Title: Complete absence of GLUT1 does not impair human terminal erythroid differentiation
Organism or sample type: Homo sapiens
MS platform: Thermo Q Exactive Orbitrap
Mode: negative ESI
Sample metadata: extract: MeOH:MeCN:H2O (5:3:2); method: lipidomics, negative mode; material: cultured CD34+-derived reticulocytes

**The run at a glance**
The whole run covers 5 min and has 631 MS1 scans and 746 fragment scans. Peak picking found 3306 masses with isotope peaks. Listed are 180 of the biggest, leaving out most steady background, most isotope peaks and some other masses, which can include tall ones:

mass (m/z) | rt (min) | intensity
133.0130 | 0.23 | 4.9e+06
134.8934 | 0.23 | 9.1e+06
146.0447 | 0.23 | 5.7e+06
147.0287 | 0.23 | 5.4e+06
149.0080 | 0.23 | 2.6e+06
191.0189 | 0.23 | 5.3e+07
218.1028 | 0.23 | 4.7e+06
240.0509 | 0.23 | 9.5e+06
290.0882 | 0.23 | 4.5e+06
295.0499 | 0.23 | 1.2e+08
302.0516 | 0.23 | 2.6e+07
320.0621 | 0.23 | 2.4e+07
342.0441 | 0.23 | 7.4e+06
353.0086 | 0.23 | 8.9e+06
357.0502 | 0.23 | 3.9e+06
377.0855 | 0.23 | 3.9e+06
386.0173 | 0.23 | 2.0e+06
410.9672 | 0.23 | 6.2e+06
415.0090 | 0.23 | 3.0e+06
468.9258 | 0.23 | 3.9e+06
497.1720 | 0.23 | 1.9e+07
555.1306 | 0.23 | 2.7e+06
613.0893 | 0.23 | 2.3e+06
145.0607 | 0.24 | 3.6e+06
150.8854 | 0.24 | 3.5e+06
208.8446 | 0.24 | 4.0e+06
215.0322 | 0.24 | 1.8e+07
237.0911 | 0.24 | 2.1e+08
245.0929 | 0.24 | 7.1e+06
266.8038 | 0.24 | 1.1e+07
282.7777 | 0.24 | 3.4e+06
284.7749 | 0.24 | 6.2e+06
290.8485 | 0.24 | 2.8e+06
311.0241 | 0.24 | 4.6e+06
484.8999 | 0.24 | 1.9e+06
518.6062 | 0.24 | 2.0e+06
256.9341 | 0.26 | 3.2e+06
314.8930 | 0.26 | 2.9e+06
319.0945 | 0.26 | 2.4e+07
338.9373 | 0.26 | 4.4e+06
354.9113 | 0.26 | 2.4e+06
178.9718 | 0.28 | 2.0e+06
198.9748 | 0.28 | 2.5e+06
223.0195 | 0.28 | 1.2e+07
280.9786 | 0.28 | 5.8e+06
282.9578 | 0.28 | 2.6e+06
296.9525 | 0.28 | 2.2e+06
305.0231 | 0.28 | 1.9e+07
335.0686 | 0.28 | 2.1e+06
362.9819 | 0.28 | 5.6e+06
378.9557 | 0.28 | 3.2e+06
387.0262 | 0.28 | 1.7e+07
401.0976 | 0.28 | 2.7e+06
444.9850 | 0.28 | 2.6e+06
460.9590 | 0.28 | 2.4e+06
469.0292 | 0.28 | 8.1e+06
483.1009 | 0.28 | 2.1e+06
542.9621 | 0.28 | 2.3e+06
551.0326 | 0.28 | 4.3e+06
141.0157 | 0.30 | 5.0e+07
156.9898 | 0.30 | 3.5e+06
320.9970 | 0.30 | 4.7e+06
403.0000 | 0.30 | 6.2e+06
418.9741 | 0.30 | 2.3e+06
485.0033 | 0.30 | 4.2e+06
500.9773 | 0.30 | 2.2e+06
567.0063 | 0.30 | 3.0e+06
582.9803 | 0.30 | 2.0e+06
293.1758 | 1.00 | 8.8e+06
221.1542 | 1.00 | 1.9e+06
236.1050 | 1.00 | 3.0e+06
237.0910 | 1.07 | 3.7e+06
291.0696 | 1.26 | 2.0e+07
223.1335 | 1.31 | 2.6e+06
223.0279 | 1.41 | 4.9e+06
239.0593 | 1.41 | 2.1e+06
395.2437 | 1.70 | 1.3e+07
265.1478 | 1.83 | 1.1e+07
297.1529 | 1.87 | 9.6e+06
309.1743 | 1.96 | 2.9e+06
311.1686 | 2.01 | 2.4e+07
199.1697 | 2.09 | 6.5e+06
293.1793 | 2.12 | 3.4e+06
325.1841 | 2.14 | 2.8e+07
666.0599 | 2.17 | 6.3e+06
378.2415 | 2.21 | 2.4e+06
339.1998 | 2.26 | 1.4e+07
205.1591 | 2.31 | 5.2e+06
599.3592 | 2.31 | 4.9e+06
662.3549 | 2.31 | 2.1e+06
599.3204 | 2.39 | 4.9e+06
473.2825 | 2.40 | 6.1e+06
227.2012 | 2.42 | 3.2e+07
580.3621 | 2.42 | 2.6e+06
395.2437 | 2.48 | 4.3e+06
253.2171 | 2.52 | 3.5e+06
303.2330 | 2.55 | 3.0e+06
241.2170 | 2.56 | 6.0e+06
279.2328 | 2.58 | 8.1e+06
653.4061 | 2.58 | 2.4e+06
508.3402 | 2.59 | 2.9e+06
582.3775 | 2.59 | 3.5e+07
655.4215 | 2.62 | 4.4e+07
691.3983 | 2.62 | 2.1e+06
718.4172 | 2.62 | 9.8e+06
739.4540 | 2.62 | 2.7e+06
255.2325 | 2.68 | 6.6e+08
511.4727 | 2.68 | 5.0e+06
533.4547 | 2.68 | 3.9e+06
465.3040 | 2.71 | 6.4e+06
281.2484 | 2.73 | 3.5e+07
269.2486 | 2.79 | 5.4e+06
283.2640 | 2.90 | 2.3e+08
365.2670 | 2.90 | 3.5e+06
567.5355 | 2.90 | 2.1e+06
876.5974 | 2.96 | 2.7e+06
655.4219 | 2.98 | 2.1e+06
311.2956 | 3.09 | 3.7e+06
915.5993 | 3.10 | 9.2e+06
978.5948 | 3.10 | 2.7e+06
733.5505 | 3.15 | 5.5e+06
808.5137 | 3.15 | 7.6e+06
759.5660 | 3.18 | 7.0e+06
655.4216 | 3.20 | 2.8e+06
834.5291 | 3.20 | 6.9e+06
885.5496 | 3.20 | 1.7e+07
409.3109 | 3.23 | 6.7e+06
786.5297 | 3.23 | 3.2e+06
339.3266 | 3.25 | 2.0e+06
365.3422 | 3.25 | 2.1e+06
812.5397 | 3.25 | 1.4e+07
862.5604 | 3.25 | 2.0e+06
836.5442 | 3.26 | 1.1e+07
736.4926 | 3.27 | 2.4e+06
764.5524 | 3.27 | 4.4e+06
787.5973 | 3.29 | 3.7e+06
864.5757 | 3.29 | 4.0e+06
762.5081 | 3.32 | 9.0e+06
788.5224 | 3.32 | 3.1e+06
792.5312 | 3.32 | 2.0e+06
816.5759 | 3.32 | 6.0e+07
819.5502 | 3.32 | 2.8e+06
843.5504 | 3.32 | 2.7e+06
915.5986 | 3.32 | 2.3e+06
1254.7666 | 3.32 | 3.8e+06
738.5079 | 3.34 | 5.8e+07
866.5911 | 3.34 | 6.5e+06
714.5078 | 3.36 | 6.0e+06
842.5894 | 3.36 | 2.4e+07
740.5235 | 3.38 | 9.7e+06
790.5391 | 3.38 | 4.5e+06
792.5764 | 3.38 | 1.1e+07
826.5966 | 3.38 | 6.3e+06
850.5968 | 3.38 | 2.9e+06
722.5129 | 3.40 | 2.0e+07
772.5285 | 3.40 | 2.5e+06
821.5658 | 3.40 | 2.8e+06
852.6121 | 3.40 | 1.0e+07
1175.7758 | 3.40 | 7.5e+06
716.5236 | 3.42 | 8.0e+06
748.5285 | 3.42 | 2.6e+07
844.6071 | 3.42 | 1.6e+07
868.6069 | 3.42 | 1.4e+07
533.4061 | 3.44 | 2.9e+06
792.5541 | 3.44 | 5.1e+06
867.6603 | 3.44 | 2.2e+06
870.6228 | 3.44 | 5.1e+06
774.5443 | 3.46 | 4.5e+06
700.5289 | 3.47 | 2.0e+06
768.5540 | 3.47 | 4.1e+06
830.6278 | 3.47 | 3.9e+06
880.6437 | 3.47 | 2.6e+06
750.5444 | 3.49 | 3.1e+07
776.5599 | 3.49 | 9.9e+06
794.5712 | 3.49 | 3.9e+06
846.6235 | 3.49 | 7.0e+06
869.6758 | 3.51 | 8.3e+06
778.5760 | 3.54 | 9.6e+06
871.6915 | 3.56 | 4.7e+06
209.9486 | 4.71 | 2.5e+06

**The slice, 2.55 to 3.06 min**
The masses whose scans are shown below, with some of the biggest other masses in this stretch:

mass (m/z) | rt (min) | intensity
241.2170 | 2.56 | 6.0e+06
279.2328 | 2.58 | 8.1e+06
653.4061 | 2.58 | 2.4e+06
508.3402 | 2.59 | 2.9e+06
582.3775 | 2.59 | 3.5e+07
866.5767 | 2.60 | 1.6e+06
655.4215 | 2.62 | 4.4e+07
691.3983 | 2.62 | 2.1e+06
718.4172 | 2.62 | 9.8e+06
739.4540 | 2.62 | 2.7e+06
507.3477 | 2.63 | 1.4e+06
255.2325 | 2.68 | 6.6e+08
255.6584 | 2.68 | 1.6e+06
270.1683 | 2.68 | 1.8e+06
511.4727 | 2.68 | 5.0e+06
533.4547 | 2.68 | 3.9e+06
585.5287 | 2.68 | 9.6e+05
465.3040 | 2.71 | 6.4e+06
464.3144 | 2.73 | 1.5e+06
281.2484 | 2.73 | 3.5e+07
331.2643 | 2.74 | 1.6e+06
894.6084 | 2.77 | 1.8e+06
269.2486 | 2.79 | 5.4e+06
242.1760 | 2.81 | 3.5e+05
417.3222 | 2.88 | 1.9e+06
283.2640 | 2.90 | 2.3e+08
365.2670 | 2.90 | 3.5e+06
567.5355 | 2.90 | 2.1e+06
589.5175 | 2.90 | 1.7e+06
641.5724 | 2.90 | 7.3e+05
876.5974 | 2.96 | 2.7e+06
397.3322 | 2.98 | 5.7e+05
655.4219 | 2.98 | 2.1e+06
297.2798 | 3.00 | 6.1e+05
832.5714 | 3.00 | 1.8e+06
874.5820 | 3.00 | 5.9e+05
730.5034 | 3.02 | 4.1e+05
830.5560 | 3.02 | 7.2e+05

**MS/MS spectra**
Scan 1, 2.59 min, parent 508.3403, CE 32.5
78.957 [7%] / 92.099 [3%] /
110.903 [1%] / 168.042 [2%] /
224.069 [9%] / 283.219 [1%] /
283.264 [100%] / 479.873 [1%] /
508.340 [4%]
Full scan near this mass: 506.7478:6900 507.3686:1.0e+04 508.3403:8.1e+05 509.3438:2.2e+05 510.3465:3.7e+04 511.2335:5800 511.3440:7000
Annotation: The ion is C25H51NO7P-. Likely class: Glycerophospholipids.
Peak formulas, by exact mass: 508.340: C25H51NO7P- precursor | 283.264: C18H35O2- | 224.069: C7H15NO5P-

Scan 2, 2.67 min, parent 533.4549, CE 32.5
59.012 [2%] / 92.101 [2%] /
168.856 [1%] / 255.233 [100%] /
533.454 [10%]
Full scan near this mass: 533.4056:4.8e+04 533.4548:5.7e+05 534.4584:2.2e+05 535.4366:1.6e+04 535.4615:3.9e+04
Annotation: The ion is C32H62NaO4-. This ion alone may not settle the call.
Peak formulas, by exact mass: 533.454: C32H62NaO4- precursor | 255.233: C16H31O2-

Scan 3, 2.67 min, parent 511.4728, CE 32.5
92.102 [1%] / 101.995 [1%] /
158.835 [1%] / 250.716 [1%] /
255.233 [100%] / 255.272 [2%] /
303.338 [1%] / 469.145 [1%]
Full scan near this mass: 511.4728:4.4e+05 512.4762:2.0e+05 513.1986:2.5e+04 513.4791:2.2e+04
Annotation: The ion is C32H63O4-.
Peak formulas, by exact mass: 255.233: C16H31O2-

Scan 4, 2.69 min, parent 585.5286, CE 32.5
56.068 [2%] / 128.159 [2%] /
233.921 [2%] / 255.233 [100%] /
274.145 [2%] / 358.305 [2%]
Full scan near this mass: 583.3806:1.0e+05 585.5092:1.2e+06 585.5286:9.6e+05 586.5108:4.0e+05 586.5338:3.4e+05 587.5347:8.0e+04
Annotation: Formula candidates: C36H73O3S- 0.09. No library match. The spectrum may be mixed.

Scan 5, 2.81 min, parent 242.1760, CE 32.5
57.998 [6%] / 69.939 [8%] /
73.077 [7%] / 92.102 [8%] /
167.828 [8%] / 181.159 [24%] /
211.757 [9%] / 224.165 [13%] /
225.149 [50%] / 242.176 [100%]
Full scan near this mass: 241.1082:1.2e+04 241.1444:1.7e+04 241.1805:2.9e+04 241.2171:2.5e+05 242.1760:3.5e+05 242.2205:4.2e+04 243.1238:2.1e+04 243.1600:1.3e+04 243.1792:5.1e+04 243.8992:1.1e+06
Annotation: Ion formula probably C13H24NO3-. A better scan would help confirm this.
Peak formulas, by exact mass: 242.176: C13H24NO3- precursor | 225.149: C13H21O3- (loss of NH3) | 224.165: C13H22NO2- (loss of H2O) | 181.159: C12H21O- (loss of CH3NO2)

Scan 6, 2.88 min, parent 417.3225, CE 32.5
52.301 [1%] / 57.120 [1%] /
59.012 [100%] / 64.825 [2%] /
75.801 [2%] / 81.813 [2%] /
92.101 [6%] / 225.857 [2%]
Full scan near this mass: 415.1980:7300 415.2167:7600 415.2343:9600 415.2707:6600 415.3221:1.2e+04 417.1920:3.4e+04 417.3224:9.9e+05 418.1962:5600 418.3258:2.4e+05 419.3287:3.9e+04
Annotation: Ion formula probably C23H45O6-. Much of the strong signal is not assigned to this ion.

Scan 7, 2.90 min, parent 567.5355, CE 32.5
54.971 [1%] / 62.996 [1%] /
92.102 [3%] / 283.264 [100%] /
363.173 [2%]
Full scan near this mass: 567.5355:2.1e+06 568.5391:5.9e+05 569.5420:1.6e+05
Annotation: The ion is C36H71O4-.
Peak formulas, by exact mass: 283.264: C18H35O2-

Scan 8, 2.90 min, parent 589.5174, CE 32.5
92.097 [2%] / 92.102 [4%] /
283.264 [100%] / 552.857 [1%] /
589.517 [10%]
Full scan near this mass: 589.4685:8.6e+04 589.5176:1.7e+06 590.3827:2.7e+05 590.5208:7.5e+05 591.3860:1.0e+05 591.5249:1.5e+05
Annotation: Likely formula C36H72O4 ([M+Na-2H]-, ion C36H70NaO4-). This ion alone may not settle the call.
Peak formulas, by exact mass: 589.517: C36H70NaO4- precursor | 283.264: C18H35O2-

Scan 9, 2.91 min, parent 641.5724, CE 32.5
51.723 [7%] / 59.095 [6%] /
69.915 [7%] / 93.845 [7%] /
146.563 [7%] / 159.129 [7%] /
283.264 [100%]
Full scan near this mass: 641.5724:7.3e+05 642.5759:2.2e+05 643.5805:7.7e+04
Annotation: Ion formula probably C39H77O6-.
Peak formulas, by exact mass: 283.264: C18H35O2-

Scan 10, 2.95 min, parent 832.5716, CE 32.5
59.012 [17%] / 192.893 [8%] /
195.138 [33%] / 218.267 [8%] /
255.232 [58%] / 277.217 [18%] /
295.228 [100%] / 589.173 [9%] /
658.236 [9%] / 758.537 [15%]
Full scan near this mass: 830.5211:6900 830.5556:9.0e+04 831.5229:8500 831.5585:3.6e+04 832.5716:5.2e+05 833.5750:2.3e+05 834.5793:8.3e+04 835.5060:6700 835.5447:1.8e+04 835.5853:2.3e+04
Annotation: Tentatively the lipid PC 34:2;O (C42H80NO9P, [M+CH3COO]-).
Peak formulas, by exact mass: 277.217: C18H29O2- | 255.232: C16H31O2- | 195.138: C12H19O2-

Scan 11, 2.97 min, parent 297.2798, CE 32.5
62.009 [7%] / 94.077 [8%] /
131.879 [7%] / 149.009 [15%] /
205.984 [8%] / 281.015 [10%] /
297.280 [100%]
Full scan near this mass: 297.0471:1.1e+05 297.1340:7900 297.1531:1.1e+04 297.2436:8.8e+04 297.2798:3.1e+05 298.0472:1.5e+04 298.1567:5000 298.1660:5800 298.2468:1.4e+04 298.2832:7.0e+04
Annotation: Ion formula probably C19H37O2-.

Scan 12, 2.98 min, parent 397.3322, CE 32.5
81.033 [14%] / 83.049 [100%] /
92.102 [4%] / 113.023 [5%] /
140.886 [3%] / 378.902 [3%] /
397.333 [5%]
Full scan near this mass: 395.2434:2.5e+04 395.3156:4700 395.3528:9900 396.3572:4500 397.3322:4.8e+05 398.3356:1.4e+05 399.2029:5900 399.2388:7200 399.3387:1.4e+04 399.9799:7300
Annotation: Likely formula C24H46O4 ([M-H]-, ion C24H45O4-). Much of the strong signal is not assigned to this ion.

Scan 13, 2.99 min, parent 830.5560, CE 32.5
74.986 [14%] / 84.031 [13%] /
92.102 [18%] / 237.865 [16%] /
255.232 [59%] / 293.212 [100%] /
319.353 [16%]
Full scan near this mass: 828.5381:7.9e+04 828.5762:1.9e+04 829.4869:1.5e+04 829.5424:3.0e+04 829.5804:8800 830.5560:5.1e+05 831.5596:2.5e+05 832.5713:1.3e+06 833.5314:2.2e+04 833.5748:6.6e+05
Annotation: Ion formula probably C44H81NO11P-. Likely class: Glycerophospholipids.
Chance of each structure for C44H82NO11P [M-H]-: p-isopgf2-pc, CCCCCCCCCCCCCCCC(=O)OCC(COP(=O)([O-])OCC[N+](C)(C)C)OC(=O)CCCC=CCC1C(O)CC(O)C1C=CC(O)CCCCC, p=22% | something else, p=78%
Peak formulas, by exact mass: 293.212: C18H29O3- | 255.232: C16H31O2-

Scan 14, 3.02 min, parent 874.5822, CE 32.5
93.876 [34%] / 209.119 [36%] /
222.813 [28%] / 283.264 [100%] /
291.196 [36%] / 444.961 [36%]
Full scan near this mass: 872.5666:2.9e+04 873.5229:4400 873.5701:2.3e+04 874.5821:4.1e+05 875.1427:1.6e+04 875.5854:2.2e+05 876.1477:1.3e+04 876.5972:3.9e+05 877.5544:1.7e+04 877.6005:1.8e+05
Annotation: Likely formula C44H82NO10P ([M+CH3COO]-, ion C46H85NO12P-). Likely class: Glycerophospholipids. A better scan would help confirm this.
Peak formulas, by exact mass: 291.196: C18H27O3- | 283.264: C18H35O2-

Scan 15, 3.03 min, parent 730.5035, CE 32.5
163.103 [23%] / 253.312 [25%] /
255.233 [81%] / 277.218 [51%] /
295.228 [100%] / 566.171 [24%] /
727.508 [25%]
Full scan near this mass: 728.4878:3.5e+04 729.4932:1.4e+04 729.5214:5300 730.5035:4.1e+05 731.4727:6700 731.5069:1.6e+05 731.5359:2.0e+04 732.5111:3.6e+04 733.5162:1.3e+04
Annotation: [M-H]- of PE 34:2;O, C39H74NO9P.
Peak formulas, by exact mass: 295.228: C18H31O3- | 255.233: C16H31O2-

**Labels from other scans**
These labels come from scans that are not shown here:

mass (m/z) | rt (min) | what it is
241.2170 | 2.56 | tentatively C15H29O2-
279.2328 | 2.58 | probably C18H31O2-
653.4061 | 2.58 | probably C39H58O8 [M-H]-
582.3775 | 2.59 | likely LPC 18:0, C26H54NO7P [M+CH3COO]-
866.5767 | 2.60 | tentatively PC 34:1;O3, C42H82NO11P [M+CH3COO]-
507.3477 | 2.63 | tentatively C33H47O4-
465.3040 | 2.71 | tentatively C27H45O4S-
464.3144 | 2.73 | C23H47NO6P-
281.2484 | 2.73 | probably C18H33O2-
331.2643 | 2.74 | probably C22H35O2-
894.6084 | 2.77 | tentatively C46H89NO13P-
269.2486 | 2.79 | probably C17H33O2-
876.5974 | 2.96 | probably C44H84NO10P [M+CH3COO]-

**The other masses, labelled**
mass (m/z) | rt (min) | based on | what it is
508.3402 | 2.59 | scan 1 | C25H51NO7P-
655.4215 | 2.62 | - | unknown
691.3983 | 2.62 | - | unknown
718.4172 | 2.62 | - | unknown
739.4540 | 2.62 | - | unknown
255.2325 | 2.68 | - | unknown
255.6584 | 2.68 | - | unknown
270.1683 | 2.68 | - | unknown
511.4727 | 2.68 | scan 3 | C32H63O4-
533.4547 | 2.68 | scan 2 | probably C32H62NaO4-
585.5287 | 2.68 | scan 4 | unknown
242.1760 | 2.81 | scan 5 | tentatively C13H24NO3-
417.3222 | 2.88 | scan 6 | tentatively C23H45O6- (the spectrum may be mixed)
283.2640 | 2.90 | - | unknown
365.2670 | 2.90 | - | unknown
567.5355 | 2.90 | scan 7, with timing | probably [M-H]- of the molecule that gives 589.5175 (C36H72O4)
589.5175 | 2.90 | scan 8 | probably C36H72O4 [M+Na-2H]-
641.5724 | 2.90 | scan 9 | tentatively C39H77O6-
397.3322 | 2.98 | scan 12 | probably C24H46O4 [M-H]- (the spectrum may be mixed)
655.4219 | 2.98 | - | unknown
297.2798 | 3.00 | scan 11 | tentatively C19H37O2-
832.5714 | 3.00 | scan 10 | tentatively PC 34:2;O, C42H80NO9P [M+CH3COO]-
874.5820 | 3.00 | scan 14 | probably C44H82NO10P [M+CH3COO]-
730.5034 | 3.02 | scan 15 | PE 34:2;O, C39H74NO9P [M-H]-
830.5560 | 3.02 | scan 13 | tentatively C44H81NO11P-

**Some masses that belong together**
- At 2.90 min, 2 masses probably come from one molecule, C36H72O4: 589.5175 [M+Na-2H]- and 567.5355 [M-H]-.